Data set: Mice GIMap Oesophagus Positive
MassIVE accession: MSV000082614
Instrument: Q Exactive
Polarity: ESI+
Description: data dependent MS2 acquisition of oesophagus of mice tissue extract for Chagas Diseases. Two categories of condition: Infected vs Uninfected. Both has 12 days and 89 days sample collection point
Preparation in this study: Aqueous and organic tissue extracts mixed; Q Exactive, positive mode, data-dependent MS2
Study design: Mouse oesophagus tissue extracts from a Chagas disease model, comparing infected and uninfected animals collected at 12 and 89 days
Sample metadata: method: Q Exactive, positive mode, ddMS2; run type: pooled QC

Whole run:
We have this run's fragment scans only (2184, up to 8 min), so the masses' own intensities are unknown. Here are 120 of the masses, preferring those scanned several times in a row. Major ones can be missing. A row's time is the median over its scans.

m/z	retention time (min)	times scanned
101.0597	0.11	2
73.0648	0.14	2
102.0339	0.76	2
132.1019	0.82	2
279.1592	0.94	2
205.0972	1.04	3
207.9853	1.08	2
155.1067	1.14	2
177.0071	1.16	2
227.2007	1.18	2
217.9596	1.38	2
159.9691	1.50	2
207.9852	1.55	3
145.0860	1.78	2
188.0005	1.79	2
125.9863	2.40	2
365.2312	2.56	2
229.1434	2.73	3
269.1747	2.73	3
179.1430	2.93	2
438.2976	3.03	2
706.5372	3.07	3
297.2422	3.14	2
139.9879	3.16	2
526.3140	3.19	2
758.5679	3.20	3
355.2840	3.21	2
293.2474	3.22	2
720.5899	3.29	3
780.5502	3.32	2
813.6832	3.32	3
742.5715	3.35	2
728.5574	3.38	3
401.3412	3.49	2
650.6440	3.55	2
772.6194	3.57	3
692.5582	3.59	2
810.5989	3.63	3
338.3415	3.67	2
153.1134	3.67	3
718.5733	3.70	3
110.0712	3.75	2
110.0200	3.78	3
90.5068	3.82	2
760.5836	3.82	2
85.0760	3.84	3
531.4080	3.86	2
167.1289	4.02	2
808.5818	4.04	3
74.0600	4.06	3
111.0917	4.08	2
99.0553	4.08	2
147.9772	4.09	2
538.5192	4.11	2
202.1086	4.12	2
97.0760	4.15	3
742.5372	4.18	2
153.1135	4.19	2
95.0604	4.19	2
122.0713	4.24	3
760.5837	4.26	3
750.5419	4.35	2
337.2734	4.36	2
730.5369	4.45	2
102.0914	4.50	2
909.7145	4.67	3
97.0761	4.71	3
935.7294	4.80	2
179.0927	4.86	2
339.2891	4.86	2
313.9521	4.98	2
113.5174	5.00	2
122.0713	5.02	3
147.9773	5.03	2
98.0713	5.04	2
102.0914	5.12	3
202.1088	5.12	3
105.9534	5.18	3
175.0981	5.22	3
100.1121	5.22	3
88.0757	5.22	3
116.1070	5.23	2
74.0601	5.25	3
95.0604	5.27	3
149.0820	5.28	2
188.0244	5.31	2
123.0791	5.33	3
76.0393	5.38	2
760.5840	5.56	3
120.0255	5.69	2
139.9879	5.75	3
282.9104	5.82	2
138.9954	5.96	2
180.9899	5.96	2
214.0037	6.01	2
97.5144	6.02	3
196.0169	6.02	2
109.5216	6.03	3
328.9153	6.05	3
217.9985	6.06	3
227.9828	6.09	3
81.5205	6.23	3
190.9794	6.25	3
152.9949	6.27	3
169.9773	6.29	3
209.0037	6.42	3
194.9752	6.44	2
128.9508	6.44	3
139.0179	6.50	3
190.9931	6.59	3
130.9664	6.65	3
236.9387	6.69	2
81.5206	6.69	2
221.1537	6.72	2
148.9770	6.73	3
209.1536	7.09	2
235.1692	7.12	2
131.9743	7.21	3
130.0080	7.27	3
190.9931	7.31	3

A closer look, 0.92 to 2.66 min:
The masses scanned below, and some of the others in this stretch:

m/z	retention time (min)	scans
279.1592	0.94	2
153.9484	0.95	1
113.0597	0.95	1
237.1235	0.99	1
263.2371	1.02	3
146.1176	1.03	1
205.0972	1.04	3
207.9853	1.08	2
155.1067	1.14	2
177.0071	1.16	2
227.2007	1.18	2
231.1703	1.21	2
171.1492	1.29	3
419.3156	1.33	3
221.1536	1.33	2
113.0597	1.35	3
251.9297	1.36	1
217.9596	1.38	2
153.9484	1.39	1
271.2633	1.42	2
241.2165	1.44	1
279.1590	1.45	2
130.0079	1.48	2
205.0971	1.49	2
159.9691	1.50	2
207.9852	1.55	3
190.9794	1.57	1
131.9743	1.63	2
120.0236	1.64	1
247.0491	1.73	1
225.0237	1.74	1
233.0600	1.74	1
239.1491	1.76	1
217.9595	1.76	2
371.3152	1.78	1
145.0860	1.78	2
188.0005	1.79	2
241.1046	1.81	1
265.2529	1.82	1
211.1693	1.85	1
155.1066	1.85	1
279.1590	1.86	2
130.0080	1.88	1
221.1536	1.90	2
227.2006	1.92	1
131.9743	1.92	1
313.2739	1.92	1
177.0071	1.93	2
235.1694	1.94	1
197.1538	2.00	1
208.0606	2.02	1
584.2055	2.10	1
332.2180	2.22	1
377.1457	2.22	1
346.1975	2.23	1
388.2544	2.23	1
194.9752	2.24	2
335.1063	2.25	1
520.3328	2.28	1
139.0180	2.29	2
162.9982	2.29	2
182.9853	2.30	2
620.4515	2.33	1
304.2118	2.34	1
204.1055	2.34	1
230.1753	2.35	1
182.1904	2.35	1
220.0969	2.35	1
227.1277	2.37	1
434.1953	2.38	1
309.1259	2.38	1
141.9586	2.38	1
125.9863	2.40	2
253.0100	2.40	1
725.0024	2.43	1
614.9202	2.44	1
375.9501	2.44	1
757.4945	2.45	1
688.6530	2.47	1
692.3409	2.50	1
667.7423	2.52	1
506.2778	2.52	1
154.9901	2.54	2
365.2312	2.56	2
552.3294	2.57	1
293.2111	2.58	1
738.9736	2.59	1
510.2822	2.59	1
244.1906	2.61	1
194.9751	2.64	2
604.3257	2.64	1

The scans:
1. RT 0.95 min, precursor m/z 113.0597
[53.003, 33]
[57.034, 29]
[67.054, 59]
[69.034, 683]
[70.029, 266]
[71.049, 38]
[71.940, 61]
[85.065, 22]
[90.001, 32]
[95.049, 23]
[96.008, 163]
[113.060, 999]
Fragments: 69.034 C4H5O+, 67.054 C5H7+. The ion is C6H9O2+.
Ranked candidates for C6H10O3 [M+H-H2O]+:
- (Hydroxyethyl)methacrylate, C=C(C)C(=O)OCCO (30%)
- something else (70%)

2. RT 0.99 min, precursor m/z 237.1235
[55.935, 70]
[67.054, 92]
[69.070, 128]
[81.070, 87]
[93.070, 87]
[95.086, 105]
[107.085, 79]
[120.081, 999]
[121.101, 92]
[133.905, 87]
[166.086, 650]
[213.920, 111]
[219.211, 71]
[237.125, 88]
Assigned ions: 166.086 C9H12NO2+, 120.081 C8H10N+. Likely formula C12H16N2O3 ([M+H]+, ion C12H17N2O3+).
Ranked candidates for C12H16N2O3 [M+H]+:
- Ala-phe, CC(N)C(=O)NC(Cc1ccccc1)C(=O)O (20%)
- 2-(ethylcarbamoylamino)-3-phenylpropanoic acid, CCNC(=O)NC(Cc1ccccc1)C(=O)O (5%)
- beta-Ala-Phe, NCCC(=O)NC(Cc1ccccc1)C(=O)O (3%)
- something else (72%)

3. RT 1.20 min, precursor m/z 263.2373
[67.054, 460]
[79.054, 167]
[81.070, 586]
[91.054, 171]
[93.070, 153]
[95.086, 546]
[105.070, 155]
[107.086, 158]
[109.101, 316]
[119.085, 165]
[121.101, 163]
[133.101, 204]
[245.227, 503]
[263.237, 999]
Peaks explained: 245.227 C18H29+, 95.086 C7H11+, 81.070 C6H9+. The ion is C18H31O+. Likely class: Fatty Acyls.

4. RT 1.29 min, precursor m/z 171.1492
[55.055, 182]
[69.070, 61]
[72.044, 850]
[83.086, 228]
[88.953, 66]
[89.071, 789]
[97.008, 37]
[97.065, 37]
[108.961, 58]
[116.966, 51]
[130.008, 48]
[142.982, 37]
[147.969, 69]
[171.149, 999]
Likely formula C9H18N2O ([M+H]+, ion C9H19N2O+).
Ranked candidates for C9H18N2O [M+H]+:
- 3-Cyclohexyl-1,1-dimethylurea, CN(C)C(=O)NC1CCCCC1 (32%)
- something else (68%)

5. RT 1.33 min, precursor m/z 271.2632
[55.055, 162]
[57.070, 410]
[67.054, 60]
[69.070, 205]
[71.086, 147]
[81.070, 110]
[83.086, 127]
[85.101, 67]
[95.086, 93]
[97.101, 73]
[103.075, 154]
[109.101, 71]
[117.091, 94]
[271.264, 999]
Fragments: 103.075 C5H11O2+, 69.070 C5H9+, 57.070 C4H9+, 55.055 C4H7+. Likely formula C17H34O2 ([M+H]+, ion C17H35O2+).
Ranked candidates for C17H34O2 [M+H]+:
- Methyl hexadecanoate, CCCCCCCCCCCCCCCC(=O)OC (19%)
- something else (81%)

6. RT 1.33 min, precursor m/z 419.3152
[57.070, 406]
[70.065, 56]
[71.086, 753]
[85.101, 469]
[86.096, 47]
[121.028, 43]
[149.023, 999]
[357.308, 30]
Fragment formulas: 149.023 C8H5O3+, 71.086 C5H11+. Formula only (level 4): ion C26H43O4+; adduct uncertain.

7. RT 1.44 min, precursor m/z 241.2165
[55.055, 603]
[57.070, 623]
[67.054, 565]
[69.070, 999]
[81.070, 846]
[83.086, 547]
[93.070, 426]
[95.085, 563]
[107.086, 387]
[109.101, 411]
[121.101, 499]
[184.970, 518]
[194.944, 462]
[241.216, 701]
Fragment formulas: 81.070 C6H9+, 69.070 C5H9+. The ion is C15H29O2+.

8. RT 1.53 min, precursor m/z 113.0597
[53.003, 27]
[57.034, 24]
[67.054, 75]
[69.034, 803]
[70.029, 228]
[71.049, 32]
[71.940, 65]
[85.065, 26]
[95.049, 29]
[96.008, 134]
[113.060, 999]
Assigned ions: 71.049 C4H7O+, 69.034 C4H5O+, 67.054 C5H7+. The ion is C6H9O2+.
Ranked candidates for C6H10O3 [M+H-H2O]+:
- (Hydroxyethyl)methacrylate, C=C(C)C(=O)OCCO (28%)
- something else (72%)

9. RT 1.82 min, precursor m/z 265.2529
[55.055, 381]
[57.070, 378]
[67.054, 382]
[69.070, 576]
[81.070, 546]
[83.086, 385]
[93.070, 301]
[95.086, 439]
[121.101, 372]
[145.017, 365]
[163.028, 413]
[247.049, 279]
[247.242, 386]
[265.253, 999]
Peaks explained: 81.070 C6H9+, 69.070 C5H9+. The ion is C18H33O+.

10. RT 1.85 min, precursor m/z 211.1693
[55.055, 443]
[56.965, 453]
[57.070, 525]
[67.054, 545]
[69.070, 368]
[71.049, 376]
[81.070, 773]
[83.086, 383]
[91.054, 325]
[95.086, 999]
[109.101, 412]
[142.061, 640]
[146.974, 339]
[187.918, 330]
Assigned product ions: 95.086 C7H11+, 81.070 C6H9+, 67.054 C5H7+. The ion is C13H23O2+.

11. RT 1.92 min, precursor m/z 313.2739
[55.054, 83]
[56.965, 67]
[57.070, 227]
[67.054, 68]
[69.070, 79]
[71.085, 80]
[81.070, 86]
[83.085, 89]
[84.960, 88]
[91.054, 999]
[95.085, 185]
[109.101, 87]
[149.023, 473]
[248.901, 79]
Assigned product ions: 91.054 C7H7+, 57.070 C4H9+. The ion is C19H37O3+.

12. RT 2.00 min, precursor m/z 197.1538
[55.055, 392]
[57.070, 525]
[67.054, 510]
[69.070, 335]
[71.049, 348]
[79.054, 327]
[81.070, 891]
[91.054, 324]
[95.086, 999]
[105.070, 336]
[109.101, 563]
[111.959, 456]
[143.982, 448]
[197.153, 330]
Assigned product ions: 109.101 C8H13+, 95.086 C7H11+, 81.070 C6H9+, 57.070 C4H9+. The ion is C12H21O2+.

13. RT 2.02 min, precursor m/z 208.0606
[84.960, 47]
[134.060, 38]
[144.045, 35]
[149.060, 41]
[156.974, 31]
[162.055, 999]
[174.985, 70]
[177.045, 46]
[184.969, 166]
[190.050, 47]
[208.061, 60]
Assigned product ions: 190.050 C10H8NO3+, 162.055 C9H8NO2+, 149.060 C9H9O2+. Likely formula C10H9NO4 ([M+H]+, ion C10H10NO4+).
Ranked candidates for C10H9NO4 [M+H]+:
- 2-(6-hydroxy-2-oxo-1,3-dihydroindol-3-yl)acetic acid, O=C(O)CC1C(=O)Nc2cc(O)ccc21 (15%)
- 2-(5-hydroxy-2-oxo-1,3-dihydroindol-3-yl)acetic acid, O=C(O)CC1C(=O)Nc2ccc(O)cc21 (in silico) (7%)
- 2-(7-hydroxy-2-oxo-1,3-dihydroindol-3-yl)acetic acid, O=C(O)CC1C(=O)Nc2c(O)cccc21 (4%)
- something else (74%)

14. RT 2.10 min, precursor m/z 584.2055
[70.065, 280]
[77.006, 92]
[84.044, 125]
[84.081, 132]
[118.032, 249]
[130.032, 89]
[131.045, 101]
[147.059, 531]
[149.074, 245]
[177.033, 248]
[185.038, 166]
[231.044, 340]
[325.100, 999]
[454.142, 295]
Peaks explained: 454.142 C15H28N5O7S2+, 149.074 C5H13N2OS+, 147.059 C5H11N2OS+, 118.032 C4H8NOS+, 84.081 C5H10N+, 70.065 C4H8N+. Likely formula C21H37N5O10S2 ([M+H]+, ion C21H38N5O10S2+).
Ranked candidates for C21H37N5O10S2 [M+H]+:
- CC(C)(CO)C(O)C(=O)NCCC(=O)NCCSSCC(NC(=O)CCC(N)C(=O)O)C(=O)NCC(=O)O (in silico) (23%)
- something else (77%)

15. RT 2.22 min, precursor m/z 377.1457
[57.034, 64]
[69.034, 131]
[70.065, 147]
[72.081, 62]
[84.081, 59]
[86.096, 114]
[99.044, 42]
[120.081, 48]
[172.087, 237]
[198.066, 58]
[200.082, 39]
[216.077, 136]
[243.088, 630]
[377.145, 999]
Assigned product ions: 243.088 C12H11N4O2+, 216.077 C11H10N3O2+, 198.066 C11H8N3O+, 172.087 C10H10N3+, 69.034 C4H5O+, 57.034 C3H5O+. Level 3: C17H20N4O6 | [M+H]+ | Riboflavin or isomer | Cc1cc2nc3c(O)nc(=O)nc-3n(CC(O)C(O)C(O)CO)c2cc1C

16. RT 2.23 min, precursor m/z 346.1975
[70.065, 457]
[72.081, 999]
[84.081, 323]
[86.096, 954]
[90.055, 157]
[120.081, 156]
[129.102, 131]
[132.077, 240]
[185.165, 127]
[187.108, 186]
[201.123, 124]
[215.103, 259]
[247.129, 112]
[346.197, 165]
Fragments: 86.096 C5H12N+, 72.081 C4H10N+. Best ion formula, uncertain: C15H28N3O6+.

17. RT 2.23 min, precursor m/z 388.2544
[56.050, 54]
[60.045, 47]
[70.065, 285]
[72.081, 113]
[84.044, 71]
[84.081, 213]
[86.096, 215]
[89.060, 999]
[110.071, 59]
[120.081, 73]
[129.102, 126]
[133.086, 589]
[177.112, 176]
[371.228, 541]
Fragment formulas: 371.228 C16H35O9+, 133.086 C6H13O3+, 89.060 C4H9O2+. The ion is C16H38NO9+.

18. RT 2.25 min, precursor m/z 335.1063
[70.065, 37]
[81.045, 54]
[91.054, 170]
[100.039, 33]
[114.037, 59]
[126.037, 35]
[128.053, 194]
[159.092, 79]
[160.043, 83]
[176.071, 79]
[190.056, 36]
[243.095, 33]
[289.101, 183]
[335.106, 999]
The precursor loses CH2O2 (formic acid (or H2O + CO)) to 289.101. Characteristic ions: 91.054 benzyl/tropylium. Formula C16H18N2O4S, ion [M+H]+. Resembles Penicillin G (CC1(C)SC2C(NC(=O)Cc3ccccc3)C(=O)N2C1C(=O)O) but not peak for peak; possibly an isomer.

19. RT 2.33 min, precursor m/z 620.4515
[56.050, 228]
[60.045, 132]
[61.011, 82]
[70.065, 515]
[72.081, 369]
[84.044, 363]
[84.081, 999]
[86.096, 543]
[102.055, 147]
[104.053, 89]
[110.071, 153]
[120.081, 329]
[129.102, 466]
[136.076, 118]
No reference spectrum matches. Formula: undetermined. Small ions: 129.102 C6H13N2O+, 86.096 C5H12N+, 84.081 C5H10N+, 72.081 C4H10N+, 70.065 C4H8N+. Commonly read as 86.096 (leucine or isoleucine immonium), 84.081 (lysine or pipecolate immonium), 70.065 (proline immonium), though other structures fit.

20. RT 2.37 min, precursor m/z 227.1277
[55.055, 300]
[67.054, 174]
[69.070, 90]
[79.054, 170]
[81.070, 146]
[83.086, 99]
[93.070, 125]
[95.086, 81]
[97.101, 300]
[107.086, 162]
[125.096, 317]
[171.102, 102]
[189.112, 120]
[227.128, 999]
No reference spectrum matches. Formula: undetermined. Losses from the precursor: C5H8O4 to 95.086, C6H10O4 to 81.070. Small ions: 125.096 C8H13O+, 97.101 C7H13+, 79.054 C6H7+, 67.054 C5H7+, 55.055 C4H7+.

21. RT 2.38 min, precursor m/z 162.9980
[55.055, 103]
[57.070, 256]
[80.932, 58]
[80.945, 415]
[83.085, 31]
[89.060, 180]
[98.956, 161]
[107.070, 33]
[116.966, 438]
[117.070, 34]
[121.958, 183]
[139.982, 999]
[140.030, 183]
Reads as inorganic or metal-containing ion.

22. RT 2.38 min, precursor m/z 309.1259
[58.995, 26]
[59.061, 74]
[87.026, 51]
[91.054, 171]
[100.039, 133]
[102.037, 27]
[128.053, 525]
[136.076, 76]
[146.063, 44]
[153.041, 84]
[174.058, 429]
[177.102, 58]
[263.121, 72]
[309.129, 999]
Peaks explained: 174.058 C7H12NO2S+, 128.053 C6H10NS+, 91.054 C7H7+. [M+H]+ of C15H20N2O3S, probably benzylpenilloic acid, CC1(C)SC(CNC(=O)Cc2ccccc2)NC1C(=O)O. Likely class: Carboxylic acids and derivatives.
Ranked candidates for C15H20N2O3S [M+H]+:
- benzylpenilloic acid, CC1(C)SC(CNC(=O)Cc2ccccc2)NC1C(=O)O (77%)
- something else (23%)

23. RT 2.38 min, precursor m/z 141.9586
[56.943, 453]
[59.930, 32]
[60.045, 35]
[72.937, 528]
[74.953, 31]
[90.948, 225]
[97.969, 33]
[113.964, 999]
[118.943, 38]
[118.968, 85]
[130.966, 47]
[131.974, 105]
Reads as inorganic or metal-containing ion.

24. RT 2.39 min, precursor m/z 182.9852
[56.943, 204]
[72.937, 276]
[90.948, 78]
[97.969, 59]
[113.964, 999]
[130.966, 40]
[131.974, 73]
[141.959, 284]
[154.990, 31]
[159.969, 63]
Reads as inorganic or metal-containing ion.

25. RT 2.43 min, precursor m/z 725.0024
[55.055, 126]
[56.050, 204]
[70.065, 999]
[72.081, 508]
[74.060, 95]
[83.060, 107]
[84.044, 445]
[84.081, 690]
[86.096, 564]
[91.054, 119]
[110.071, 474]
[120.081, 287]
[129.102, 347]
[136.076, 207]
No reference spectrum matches. Formula: undetermined. Small ions: 110.071 C5H8N3+, 86.096 C5H12N+, 84.081 C5H10N+, 72.081 C4H10N+, 70.065 C4H8N+. Commonly read as 110.071 (histidine immonium), 86.096 (leucine or isoleucine immonium), 84.081 (lysine or pipecolate immonium), though other structures fit.

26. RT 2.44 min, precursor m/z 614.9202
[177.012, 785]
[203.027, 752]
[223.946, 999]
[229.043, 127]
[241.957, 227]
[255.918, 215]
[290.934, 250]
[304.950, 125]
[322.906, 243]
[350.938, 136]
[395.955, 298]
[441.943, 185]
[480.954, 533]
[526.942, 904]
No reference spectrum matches. Formula: undetermined.

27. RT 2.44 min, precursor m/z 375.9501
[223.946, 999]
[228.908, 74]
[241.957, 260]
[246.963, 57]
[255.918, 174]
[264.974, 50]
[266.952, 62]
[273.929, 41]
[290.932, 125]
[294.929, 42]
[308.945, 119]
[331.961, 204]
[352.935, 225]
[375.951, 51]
Reads as inorganic or metal-containing ion.

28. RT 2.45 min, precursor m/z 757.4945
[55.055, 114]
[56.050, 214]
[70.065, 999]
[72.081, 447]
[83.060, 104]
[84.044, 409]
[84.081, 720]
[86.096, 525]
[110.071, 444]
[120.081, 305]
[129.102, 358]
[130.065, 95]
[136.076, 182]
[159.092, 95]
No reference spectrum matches. Candidate ion formulas, none certain: C38H69N4O11+ 0.18; C50H65N2O4+ 0.08. Small ions: 110.071 C5H8N3+, 86.096 C5H12N+, 84.081 C5H10N+, 72.081 C4H10N+, 70.065 C4H8N+. Commonly read as 110.071 (histidine immonium), 86.096 (leucine or isoleucine immonium), 84.081 (lysine or pipecolate immonium), though other structures fit.

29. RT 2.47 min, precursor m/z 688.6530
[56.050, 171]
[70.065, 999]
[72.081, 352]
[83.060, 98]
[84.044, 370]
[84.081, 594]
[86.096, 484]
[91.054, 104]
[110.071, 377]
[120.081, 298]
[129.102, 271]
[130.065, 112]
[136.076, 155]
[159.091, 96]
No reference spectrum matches. Formula: undetermined. Small ions: 110.071 C5H8N3+, 86.096 C5H12N+, 84.081 C5H10N+, 84.044 C4H6NO+, 70.065 C4H8N+. Commonly read as 110.071 (histidine immonium), 86.096 (leucine or isoleucine immonium), 84.081 (lysine or pipecolate immonium), though other structures fit.

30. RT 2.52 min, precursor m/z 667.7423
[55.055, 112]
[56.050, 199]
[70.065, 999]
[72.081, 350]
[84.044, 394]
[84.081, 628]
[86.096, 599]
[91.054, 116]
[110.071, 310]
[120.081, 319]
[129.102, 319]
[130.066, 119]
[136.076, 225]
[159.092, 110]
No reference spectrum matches. Formula: undetermined. Small ions: 86.096 C5H12N+, 84.081 C5H10N+, 84.044 C4H6NO+, 72.081 C4H10N+, 70.065 C4H8N+. Commonly read as 84.081 (lysine or pipecolate immonium), 84.044 (glutamate or glutamine fragment), 70.065 (proline immonium), though other structures fit.

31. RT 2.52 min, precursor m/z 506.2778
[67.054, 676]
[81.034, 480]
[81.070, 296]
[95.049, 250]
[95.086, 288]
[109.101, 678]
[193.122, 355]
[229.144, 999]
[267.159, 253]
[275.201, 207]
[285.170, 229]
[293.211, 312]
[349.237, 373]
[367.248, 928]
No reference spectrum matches. Candidate ion formulas, none certain: C24H44NO8S+ 0.83. Assuming C24H44NO8S+: assigned product ions: 367.248 C21H35O5+, 349.237 C21H33O4+, 229.144 C12H21O4+, 109.101 C8H13+, 81.034 C5H5O+, 67.054 C5H7+.

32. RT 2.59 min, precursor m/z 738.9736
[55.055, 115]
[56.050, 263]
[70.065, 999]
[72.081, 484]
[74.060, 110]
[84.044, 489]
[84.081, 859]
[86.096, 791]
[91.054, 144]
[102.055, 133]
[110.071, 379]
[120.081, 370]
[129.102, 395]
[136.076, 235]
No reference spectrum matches. Formula: undetermined. Small ions: 86.096 C5H12N+, 84.081 C5H10N+, 84.044 C4H6NO+, 72.081 C4H10N+, 70.065 C4H8N+. Commonly read as 84.081 (lysine or pipecolate immonium), 84.044 (glutamate or glutamine fragment), 70.065 (proline immonium), though other structures fit.

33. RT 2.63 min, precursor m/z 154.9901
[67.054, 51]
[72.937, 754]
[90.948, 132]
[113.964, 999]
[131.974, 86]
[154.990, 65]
Reads as inorganic or metal-containing ion.

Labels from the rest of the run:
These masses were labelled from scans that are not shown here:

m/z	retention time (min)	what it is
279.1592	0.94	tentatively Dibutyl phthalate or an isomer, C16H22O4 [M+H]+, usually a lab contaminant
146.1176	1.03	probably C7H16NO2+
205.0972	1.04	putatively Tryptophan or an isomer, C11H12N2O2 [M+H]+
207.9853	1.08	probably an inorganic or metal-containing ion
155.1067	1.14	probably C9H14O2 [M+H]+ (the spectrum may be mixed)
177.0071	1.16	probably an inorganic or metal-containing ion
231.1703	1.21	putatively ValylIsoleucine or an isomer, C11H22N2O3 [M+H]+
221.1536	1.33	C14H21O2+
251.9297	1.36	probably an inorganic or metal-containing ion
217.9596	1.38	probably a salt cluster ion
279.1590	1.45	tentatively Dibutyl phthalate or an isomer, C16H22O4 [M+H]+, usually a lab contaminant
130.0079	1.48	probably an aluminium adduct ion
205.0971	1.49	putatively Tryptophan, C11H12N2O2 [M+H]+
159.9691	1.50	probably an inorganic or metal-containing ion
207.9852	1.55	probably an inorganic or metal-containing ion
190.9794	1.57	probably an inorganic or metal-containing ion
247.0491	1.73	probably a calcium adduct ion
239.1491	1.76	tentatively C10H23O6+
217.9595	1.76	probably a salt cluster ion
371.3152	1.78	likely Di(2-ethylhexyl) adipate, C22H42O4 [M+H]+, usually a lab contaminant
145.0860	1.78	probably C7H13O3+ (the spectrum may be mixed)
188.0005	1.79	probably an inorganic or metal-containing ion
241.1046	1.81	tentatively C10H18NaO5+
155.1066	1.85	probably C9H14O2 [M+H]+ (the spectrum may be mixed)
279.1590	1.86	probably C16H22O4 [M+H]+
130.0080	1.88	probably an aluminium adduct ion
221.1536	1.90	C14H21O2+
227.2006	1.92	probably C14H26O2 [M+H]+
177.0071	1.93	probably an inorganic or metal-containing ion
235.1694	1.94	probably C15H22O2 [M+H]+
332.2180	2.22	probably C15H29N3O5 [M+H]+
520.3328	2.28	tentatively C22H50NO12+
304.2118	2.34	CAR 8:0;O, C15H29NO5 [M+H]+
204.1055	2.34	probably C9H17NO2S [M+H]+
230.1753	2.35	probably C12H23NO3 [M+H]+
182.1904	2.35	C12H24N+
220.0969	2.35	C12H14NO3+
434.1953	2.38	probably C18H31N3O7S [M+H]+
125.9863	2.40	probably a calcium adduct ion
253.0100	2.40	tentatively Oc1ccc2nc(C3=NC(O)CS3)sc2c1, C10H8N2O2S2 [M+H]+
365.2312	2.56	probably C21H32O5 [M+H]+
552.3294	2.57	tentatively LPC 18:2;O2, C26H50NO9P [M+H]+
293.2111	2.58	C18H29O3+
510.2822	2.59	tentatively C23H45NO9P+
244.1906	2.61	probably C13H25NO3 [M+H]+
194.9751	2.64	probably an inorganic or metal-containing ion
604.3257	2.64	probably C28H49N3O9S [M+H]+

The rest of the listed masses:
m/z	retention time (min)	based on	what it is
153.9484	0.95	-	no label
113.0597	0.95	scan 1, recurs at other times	C6H9O2+ (perhaps background, or a peak's tail)
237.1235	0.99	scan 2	probably C12H16N2O3 [M+H]+
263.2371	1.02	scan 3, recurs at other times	C18H31O+ (perhaps background, or a peak's tail)
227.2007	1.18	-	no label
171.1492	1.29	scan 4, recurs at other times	probably C9H18N2O [M+H]+ (perhaps background, or a peak's tail)
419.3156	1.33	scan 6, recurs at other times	C26H43O4+ (perhaps background, or a peak's tail)
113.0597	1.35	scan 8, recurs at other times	C6H9O2+ (perhaps background, or a peak's tail)
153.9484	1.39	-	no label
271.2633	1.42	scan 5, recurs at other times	probably C17H34O2 [M+H]+ (perhaps background, or a peak's tail)
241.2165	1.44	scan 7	C15H29O2+
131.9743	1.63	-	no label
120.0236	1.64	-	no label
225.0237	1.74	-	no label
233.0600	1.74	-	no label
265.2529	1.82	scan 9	C18H33O+
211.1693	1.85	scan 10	C13H23O2+
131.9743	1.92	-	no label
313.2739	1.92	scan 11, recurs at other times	C19H37O3+ (perhaps background, or a peak's tail)
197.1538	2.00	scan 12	C12H21O2+
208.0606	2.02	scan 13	probably C10H9NO4 [M+H]+
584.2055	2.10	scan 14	probably C21H37N5O10S2 [M+H]+
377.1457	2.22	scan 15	tentatively Riboflavin or an isomer, C17H20N4O6 [M+H]+
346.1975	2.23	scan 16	tentatively C15H28N3O6+
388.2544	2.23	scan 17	C16H38NO9+
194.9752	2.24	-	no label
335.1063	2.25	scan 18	tentatively Penicillin G or an isomer, C16H18N2O4S [M+H]+
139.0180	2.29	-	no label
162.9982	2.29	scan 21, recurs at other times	probably an inorganic or metal-containing ion (perhaps background, or a peak's tail)
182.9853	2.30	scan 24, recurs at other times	probably an inorganic or metal-containing ion (perhaps background, or a peak's tail)
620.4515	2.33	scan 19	no label
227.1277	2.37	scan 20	no label
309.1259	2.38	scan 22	likely benzylpenilloic acid, C15H20N2O3S [M+H]+
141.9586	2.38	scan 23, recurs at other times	probably an inorganic or metal-containing ion (perhaps background, or a peak's tail)
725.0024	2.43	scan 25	no label
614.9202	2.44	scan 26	no label
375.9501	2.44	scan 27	probably an inorganic or metal-containing ion
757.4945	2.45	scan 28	no label
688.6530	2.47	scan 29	no label
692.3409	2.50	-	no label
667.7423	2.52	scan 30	no label
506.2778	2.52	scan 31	no label
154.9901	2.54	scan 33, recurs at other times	probably an inorganic or metal-containing ion (perhaps background, or a peak's tail)
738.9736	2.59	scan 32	no label